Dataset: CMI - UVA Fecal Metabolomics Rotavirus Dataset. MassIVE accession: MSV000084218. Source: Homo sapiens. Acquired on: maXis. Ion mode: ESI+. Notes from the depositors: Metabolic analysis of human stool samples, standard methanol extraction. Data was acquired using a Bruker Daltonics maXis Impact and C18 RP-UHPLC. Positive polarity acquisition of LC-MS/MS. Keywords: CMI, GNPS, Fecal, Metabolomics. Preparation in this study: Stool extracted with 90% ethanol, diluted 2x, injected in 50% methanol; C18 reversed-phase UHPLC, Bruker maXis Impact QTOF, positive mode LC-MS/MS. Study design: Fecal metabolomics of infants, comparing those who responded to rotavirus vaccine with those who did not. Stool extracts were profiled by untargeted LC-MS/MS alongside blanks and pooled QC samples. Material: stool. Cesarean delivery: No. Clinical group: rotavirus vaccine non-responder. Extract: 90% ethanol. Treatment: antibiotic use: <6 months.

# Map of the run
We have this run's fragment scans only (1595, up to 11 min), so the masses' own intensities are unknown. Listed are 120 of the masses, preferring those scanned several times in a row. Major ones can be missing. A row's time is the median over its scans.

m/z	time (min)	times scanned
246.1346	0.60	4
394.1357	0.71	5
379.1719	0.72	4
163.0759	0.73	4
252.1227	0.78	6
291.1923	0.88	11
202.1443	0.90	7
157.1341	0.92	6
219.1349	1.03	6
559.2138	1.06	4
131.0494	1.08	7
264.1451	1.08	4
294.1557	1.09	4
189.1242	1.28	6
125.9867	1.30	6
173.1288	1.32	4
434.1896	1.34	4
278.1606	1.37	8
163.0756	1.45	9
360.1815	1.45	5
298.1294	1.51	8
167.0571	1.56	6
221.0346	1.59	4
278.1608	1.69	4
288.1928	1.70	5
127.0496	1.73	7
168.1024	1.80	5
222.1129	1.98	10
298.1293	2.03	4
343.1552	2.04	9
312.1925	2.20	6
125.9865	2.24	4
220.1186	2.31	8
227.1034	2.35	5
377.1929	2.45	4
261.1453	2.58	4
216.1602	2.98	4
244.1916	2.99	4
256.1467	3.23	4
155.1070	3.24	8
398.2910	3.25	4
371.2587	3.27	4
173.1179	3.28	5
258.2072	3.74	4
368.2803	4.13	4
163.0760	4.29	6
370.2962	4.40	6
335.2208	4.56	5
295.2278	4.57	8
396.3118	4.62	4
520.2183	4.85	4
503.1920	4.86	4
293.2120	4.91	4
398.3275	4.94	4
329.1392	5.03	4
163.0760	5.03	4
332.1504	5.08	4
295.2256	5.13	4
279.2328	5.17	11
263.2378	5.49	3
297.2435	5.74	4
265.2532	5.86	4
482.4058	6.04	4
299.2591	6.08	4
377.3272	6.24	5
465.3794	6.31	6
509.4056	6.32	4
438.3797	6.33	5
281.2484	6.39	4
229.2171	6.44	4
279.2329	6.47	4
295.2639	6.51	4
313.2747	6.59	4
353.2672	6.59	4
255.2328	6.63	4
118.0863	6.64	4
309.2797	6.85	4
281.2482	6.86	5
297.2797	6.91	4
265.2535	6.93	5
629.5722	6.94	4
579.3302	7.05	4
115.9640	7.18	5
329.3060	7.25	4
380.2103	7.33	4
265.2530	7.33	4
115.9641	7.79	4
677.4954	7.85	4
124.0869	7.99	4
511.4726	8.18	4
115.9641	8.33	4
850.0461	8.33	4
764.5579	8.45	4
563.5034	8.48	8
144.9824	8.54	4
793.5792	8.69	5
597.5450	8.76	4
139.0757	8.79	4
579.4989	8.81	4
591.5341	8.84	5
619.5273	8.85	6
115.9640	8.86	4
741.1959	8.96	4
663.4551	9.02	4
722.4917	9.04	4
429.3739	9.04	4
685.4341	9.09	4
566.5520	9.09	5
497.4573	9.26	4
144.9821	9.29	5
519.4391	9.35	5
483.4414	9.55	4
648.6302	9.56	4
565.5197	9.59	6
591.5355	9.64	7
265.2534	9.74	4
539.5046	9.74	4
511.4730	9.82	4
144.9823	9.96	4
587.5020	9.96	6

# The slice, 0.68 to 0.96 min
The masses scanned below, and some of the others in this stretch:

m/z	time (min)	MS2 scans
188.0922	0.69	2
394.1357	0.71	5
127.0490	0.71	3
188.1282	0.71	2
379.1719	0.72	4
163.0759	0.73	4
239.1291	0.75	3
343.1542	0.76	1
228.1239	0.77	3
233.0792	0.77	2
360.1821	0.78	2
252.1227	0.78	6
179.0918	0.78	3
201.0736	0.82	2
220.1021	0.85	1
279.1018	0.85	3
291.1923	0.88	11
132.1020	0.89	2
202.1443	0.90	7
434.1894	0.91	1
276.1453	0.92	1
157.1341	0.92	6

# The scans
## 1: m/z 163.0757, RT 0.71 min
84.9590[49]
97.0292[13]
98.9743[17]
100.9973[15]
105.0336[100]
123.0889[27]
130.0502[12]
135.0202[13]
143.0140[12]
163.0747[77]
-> Ion formula probably C10H11O2+. May be an in-source fragment.

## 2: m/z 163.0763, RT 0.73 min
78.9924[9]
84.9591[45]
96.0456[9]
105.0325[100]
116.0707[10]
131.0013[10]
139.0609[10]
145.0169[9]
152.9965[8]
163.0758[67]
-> The ion is C10H11O2+. A better scan would help confirm this.

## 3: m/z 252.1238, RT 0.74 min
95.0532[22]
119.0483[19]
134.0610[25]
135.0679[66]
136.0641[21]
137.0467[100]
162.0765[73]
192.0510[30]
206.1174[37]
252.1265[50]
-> Ion C13H18NO4+, likely [M+H]+ of C13H17NO4; structure open.
Peak formulas, by exact mass:
  m/z 134.0610 C8H8NO+
  m/z 135.0679 C8H9NO+•
  m/z 137.0467 C7H7NO2+•
  m/z 162.0765 C6H12NO4+ (loss of C7H6)
  m/z 206.1174 C12H16NO2+ (loss of CH2O2)

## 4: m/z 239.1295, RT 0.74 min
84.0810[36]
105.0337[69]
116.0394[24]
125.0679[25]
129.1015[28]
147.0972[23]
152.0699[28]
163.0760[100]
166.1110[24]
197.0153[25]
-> Fragments with one fitting formula: 84.0810 C5H10N+. Often a marker: 84.0810 (lysine or pipecolate immonium); isomers are possible.

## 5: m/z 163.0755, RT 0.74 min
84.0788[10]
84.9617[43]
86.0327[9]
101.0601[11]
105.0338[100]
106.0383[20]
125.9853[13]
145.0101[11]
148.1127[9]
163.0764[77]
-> The ion is C10H11O2+. May be an in-source fragment.

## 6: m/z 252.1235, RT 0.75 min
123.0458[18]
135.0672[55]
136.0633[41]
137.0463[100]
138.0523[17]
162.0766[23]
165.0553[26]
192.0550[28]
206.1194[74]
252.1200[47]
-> Ion formula probably C13H18NO4+.

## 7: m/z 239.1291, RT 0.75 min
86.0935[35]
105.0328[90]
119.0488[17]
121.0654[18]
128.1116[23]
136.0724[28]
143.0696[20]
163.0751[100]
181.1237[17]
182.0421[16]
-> Fragments with one fitting formula: 121.0654 C8H9O+.

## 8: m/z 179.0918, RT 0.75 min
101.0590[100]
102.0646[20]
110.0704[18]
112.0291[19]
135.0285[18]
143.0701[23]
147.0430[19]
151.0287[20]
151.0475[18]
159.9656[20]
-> Mass differences fit 2 H2O to 143.0701.

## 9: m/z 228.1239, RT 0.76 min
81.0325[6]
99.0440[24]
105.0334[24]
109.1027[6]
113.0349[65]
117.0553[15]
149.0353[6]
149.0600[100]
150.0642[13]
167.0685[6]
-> Ion formula probably C11H18NO4+.
Peak formulas, by exact mass:
  m/z 99.0440 C5H7O2+
  m/z 105.0334 C7H5O+
  m/z 117.0553 C5H9O3+
  m/z 149.0600 C9H9O2+

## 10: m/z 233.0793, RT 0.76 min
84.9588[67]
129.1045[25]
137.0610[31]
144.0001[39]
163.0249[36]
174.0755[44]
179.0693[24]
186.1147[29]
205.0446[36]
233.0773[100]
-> The ion is C11H14NaO4+. This ion alone may not settle the call. Much of the strong signal is not assigned to this ion.

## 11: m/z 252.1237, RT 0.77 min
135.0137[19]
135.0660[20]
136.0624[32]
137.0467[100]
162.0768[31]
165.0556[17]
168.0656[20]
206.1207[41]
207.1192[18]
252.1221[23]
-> The ion is C13H18NO4+.
Peak formulas, by exact mass:
  m/z 135.0660 C5H11O4+
  m/z 137.0467 C7H7NO2+•
  m/z 162.0768 C6H12NO4+ (loss of C7H6)
  m/z 165.0556 C9H9O3+ (loss of C4H9NO)
  m/z 168.0656 C8H10NO3+ (loss of C5H8O)
  m/z 252.1221 C13H18NO4+ precursor

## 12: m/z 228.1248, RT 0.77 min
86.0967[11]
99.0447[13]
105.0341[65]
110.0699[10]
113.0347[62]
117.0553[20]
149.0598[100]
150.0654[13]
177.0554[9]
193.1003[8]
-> Ion formula probably C11H18NO4+. A better scan would help confirm this.
Peak formulas, by exact mass:
  m/z 86.0967 C5H12N+
  m/z 99.0447 C5H7O2+
  m/z 105.0341 C7H5O+
  m/z 117.0553 C5H9O3+
  m/z 149.0598 C9H9O2+

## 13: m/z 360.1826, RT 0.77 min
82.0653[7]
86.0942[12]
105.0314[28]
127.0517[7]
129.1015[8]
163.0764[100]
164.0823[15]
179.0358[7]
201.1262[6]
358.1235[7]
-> Ion formula probably C20H26NO5+.
Peak formulas, by exact mass:
  m/z 82.0653 C5H8N+
  m/z 163.0764 C10H11O2+

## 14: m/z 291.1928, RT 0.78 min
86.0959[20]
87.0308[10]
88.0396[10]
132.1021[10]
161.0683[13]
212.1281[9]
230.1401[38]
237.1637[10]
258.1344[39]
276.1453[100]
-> Fragments with one fitting formula: 132.1021 C6H14NO2+, 88.0396 C3H6NO2+, 86.0959 C5H12N+. Often a marker: 86.0959 (leucine or isoleucine immonium); isomers are possible.

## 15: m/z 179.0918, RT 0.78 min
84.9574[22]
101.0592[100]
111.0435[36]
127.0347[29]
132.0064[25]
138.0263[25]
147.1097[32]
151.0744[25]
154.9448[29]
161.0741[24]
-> Ion formula probably C7H15O5+. Much of the strong signal is not assigned to this ion.

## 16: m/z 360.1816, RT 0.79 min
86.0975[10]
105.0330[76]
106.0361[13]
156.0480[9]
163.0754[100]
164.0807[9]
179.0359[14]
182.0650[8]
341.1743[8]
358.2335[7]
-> The ion is C20H26NO5+. Likely class: Benzene and substituted derivatives.
Peak formulas, by exact mass:
  m/z 86.0975 C5H12N+
  m/z 105.0330 C7H5O+
  m/z 163.0754 C10H11O2+

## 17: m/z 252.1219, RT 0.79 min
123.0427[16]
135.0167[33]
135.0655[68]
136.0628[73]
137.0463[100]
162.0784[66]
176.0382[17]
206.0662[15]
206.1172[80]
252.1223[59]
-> Fragments with one fitting formula: 135.0655 C5H11O4+.

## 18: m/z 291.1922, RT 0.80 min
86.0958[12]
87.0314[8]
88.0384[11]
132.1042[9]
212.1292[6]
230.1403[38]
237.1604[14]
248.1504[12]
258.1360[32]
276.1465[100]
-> Mass differences fit 3 H2O to 237.1604. Fragments with one fitting formula: 86.0958 C5H12N+.

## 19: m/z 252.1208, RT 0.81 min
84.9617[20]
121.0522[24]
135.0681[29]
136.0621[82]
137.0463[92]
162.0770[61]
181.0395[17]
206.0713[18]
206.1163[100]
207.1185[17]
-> Fragments with one fitting formula: 136.0621 C5H6N5+. Often a marker: 136.0621 (protonated adenine); isomers are possible.

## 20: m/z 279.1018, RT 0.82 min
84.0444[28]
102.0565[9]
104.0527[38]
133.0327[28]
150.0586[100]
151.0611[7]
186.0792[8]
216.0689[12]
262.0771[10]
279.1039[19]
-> Level 3: C10H18N2O5S | [M+H]+ | gamma-Glutamylmethionine or isomer | CSCCC(N=C(O)CCC(N)C(=O)O)C(=O)O. Compound class: Carboxylic acids and derivatives.
Peak formulas, by exact mass:
  m/z 84.0444 C4H6NO+
  m/z 104.0527 C4H10NS+
  m/z 133.0327 C5H9O2S+
  m/z 150.0586 C5H12NO2S+
  m/z 216.0689 C9H14NO3S+ (loss of CH5NO2)
  m/z 279.1039 C10H19N2O5S+ precursor

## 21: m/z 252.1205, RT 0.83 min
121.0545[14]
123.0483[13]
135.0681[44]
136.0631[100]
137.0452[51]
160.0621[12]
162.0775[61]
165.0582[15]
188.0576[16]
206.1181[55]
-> Fragments with one fitting formula: 162.0775 C7H8N5+, 160.0621 C7H6N5+.

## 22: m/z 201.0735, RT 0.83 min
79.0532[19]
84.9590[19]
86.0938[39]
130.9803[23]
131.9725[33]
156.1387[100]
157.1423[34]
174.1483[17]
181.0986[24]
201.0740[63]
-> Ion formula probably C7H14NaO5+. This ion alone may not settle the call. Much of the strong signal is not assigned to this ion.

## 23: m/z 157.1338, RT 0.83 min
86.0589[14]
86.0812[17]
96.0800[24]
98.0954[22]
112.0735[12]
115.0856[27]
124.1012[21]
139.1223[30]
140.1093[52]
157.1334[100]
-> Ion formula probably C8H17N2O+.

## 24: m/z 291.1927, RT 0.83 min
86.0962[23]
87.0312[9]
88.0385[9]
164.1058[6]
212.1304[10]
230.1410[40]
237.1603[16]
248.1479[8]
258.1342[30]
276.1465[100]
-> Ion formula probably C13H27N2O5+. A better scan would help confirm this. Much of the strong signal is not assigned to this ion.

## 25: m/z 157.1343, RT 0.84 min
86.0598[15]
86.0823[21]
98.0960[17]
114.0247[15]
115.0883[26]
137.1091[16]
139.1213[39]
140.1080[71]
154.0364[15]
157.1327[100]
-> Ion formula probably C8H17N2O+.

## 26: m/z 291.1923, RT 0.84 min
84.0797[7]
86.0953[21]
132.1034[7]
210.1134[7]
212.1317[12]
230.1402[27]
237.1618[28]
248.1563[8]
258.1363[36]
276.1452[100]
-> The ion is C13H27N2O5+. A better scan would help confirm this. Much of the strong signal is not assigned to this ion.

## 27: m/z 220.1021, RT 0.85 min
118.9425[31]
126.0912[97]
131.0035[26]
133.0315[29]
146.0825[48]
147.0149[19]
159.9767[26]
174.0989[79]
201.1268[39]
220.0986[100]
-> Unassigned.

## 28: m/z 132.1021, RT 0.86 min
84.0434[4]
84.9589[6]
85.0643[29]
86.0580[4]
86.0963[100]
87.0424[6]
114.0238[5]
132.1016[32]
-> Tentatively Leucine, CC(C)CC(N)C(=O)O or a related isomer (C6H13NO2, [M+H]+).
Peak formulas, by exact mass:
  m/z 85.0643 C5H9O+ (loss of CH5NO)
  m/z 86.0963 C5H12N+ (loss of CH2O2)
  m/z 132.1016 C6H14NO2+ precursor

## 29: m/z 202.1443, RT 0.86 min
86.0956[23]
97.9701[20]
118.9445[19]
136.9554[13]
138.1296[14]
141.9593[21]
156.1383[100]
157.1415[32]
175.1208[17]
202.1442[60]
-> The ion is C10H20NO3+.

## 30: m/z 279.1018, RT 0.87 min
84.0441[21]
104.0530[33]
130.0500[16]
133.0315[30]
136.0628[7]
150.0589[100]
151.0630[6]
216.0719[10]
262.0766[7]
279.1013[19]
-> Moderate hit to gamma-Glutamylmethionine, C(CC(O)=NC(CCSC)C(=O)O)C(N)C(=O)O; C10H18N2O5S as [M+H]+. The formula is firmer than the structure.
Peak formulas, by exact mass:
  m/z 84.0441 C4H6NO+
  m/z 104.0530 C4H10NS+
  m/z 130.0500 C5H8NO3+
  m/z 133.0315 C5H9O2S+
  m/z 150.0589 C5H12NO2S+
  m/z 279.1013 C10H19N2O5S+ precursor

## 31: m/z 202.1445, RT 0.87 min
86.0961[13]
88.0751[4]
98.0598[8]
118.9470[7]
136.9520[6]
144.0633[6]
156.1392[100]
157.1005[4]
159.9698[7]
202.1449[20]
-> Ion C10H20NO3+, likely [M+H]+ of C10H19NO3; structure open. Likely class: Carboxylic acids and derivatives.
Peak formulas, by exact mass:
  m/z 86.0961 C5H12N+
  m/z 88.0751 C4H10NO+
  m/z 98.0598 C5H8NO+
  m/z 156.1392 C9H18NO+ (loss of CH2O2)
  m/z 202.1449 C10H20NO3+ precursor

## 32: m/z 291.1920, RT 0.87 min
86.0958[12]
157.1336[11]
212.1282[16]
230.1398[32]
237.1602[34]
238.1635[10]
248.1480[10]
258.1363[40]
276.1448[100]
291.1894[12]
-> Ion formula probably C13H27N2O5+. A better scan would help confirm this. Much of the strong signal is not assigned to this ion.

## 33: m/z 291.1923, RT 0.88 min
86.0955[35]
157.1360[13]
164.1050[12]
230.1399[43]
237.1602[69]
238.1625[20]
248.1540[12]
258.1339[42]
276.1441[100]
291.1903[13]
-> The ion is C13H27N2O5+. A better scan would help confirm this.

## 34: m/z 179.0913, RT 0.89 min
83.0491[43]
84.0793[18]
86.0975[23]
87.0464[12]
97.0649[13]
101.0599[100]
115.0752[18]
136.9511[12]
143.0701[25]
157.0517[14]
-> Mass differences fit 2 H2O to 143.0701, CH2O2 + H2O to 115.0752. Fragments with one fitting formula: 101.0599 C5H9O2+.

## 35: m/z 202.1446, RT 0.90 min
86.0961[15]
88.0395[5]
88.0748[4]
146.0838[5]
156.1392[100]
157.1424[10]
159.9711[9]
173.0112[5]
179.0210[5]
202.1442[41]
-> Ion C10H20NO3+, likely [M+H]+ of C10H19NO3; structure open.
Peak formulas, by exact mass:
  m/z 86.0961 C5H12N+
  m/z 88.0395 C3H6NO2+
  m/z 156.1392 C9H18NO+ (loss of CH2O2)
  m/z 202.1442 C10H20NO3+ precursor

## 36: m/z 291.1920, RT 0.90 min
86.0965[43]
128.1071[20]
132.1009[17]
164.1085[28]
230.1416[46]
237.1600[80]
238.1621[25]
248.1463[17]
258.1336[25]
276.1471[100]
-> The ion is C13H27N2O5+. A better scan would help confirm this. Much of the strong signal is not assigned to this ion.

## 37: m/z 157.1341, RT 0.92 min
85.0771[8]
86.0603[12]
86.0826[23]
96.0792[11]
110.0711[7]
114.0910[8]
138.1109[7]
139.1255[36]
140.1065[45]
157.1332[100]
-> The ion is C8H17N2O+. A better scan would help confirm this.

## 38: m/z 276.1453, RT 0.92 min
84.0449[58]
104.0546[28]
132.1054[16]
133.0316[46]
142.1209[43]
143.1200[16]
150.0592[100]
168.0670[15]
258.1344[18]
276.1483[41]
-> Ion formula probably C12H22NO6+. A better scan would help confirm this. Much of the strong signal is not assigned to this ion.

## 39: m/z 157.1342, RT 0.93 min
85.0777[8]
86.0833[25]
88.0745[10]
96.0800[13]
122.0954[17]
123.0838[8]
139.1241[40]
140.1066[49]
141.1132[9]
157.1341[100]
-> Ion C8H17N2O+, likely [M+H]+ of C8H16N2O; structure open. A better scan would help confirm this.
Peak formulas, by exact mass:
  m/z 96.0800 C6H10N+ (loss of C2H7NO)
  m/z 139.1241 C8H15N2+ (loss of H2O)
  m/z 140.1066 C8H14NO+ (loss of NH3)
  m/z 157.1341 C8H17N2O+ precursor

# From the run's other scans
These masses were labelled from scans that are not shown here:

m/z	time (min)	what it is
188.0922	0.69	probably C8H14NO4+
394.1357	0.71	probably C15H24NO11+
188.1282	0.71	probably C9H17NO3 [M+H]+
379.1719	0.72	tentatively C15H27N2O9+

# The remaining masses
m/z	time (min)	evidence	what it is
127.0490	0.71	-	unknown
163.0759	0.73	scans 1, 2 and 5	tentatively C10H11O2+
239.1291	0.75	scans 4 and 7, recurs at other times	unknown (perhaps background, or a peak's tail)
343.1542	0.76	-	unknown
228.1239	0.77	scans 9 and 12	tentatively C11H18NO4+
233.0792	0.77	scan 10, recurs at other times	probably C11H14NaO4+ (the spectrum may be mixed) (perhaps background, or a peak's tail)
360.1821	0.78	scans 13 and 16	tentatively C20H26NO5+
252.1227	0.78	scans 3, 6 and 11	probably C13H17NO4 [M+H]+
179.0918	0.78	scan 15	tentatively C7H15O5+ (the spectrum may be mixed)
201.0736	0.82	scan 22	tentatively C7H14NaO5+ (the spectrum may be mixed)
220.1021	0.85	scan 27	unknown
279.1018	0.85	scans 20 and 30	tentatively gamma-Glutamylmethionine or an isomer, C10H18N2O5S [M+H]+
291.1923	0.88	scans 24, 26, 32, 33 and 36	tentatively C13H27N2O5+ (the spectrum may be mixed)
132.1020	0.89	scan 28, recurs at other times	tentatively Leucine or an isomer, C6H13NO2 [M+H]+ (perhaps background, or a peak's tail)
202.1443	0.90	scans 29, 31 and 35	probably C10H19NO3 [M+H]+
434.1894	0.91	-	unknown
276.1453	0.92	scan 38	tentatively C12H22NO6+ (the spectrum may be mixed)
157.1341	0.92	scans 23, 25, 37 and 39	probably C8H16N2O [M+H]+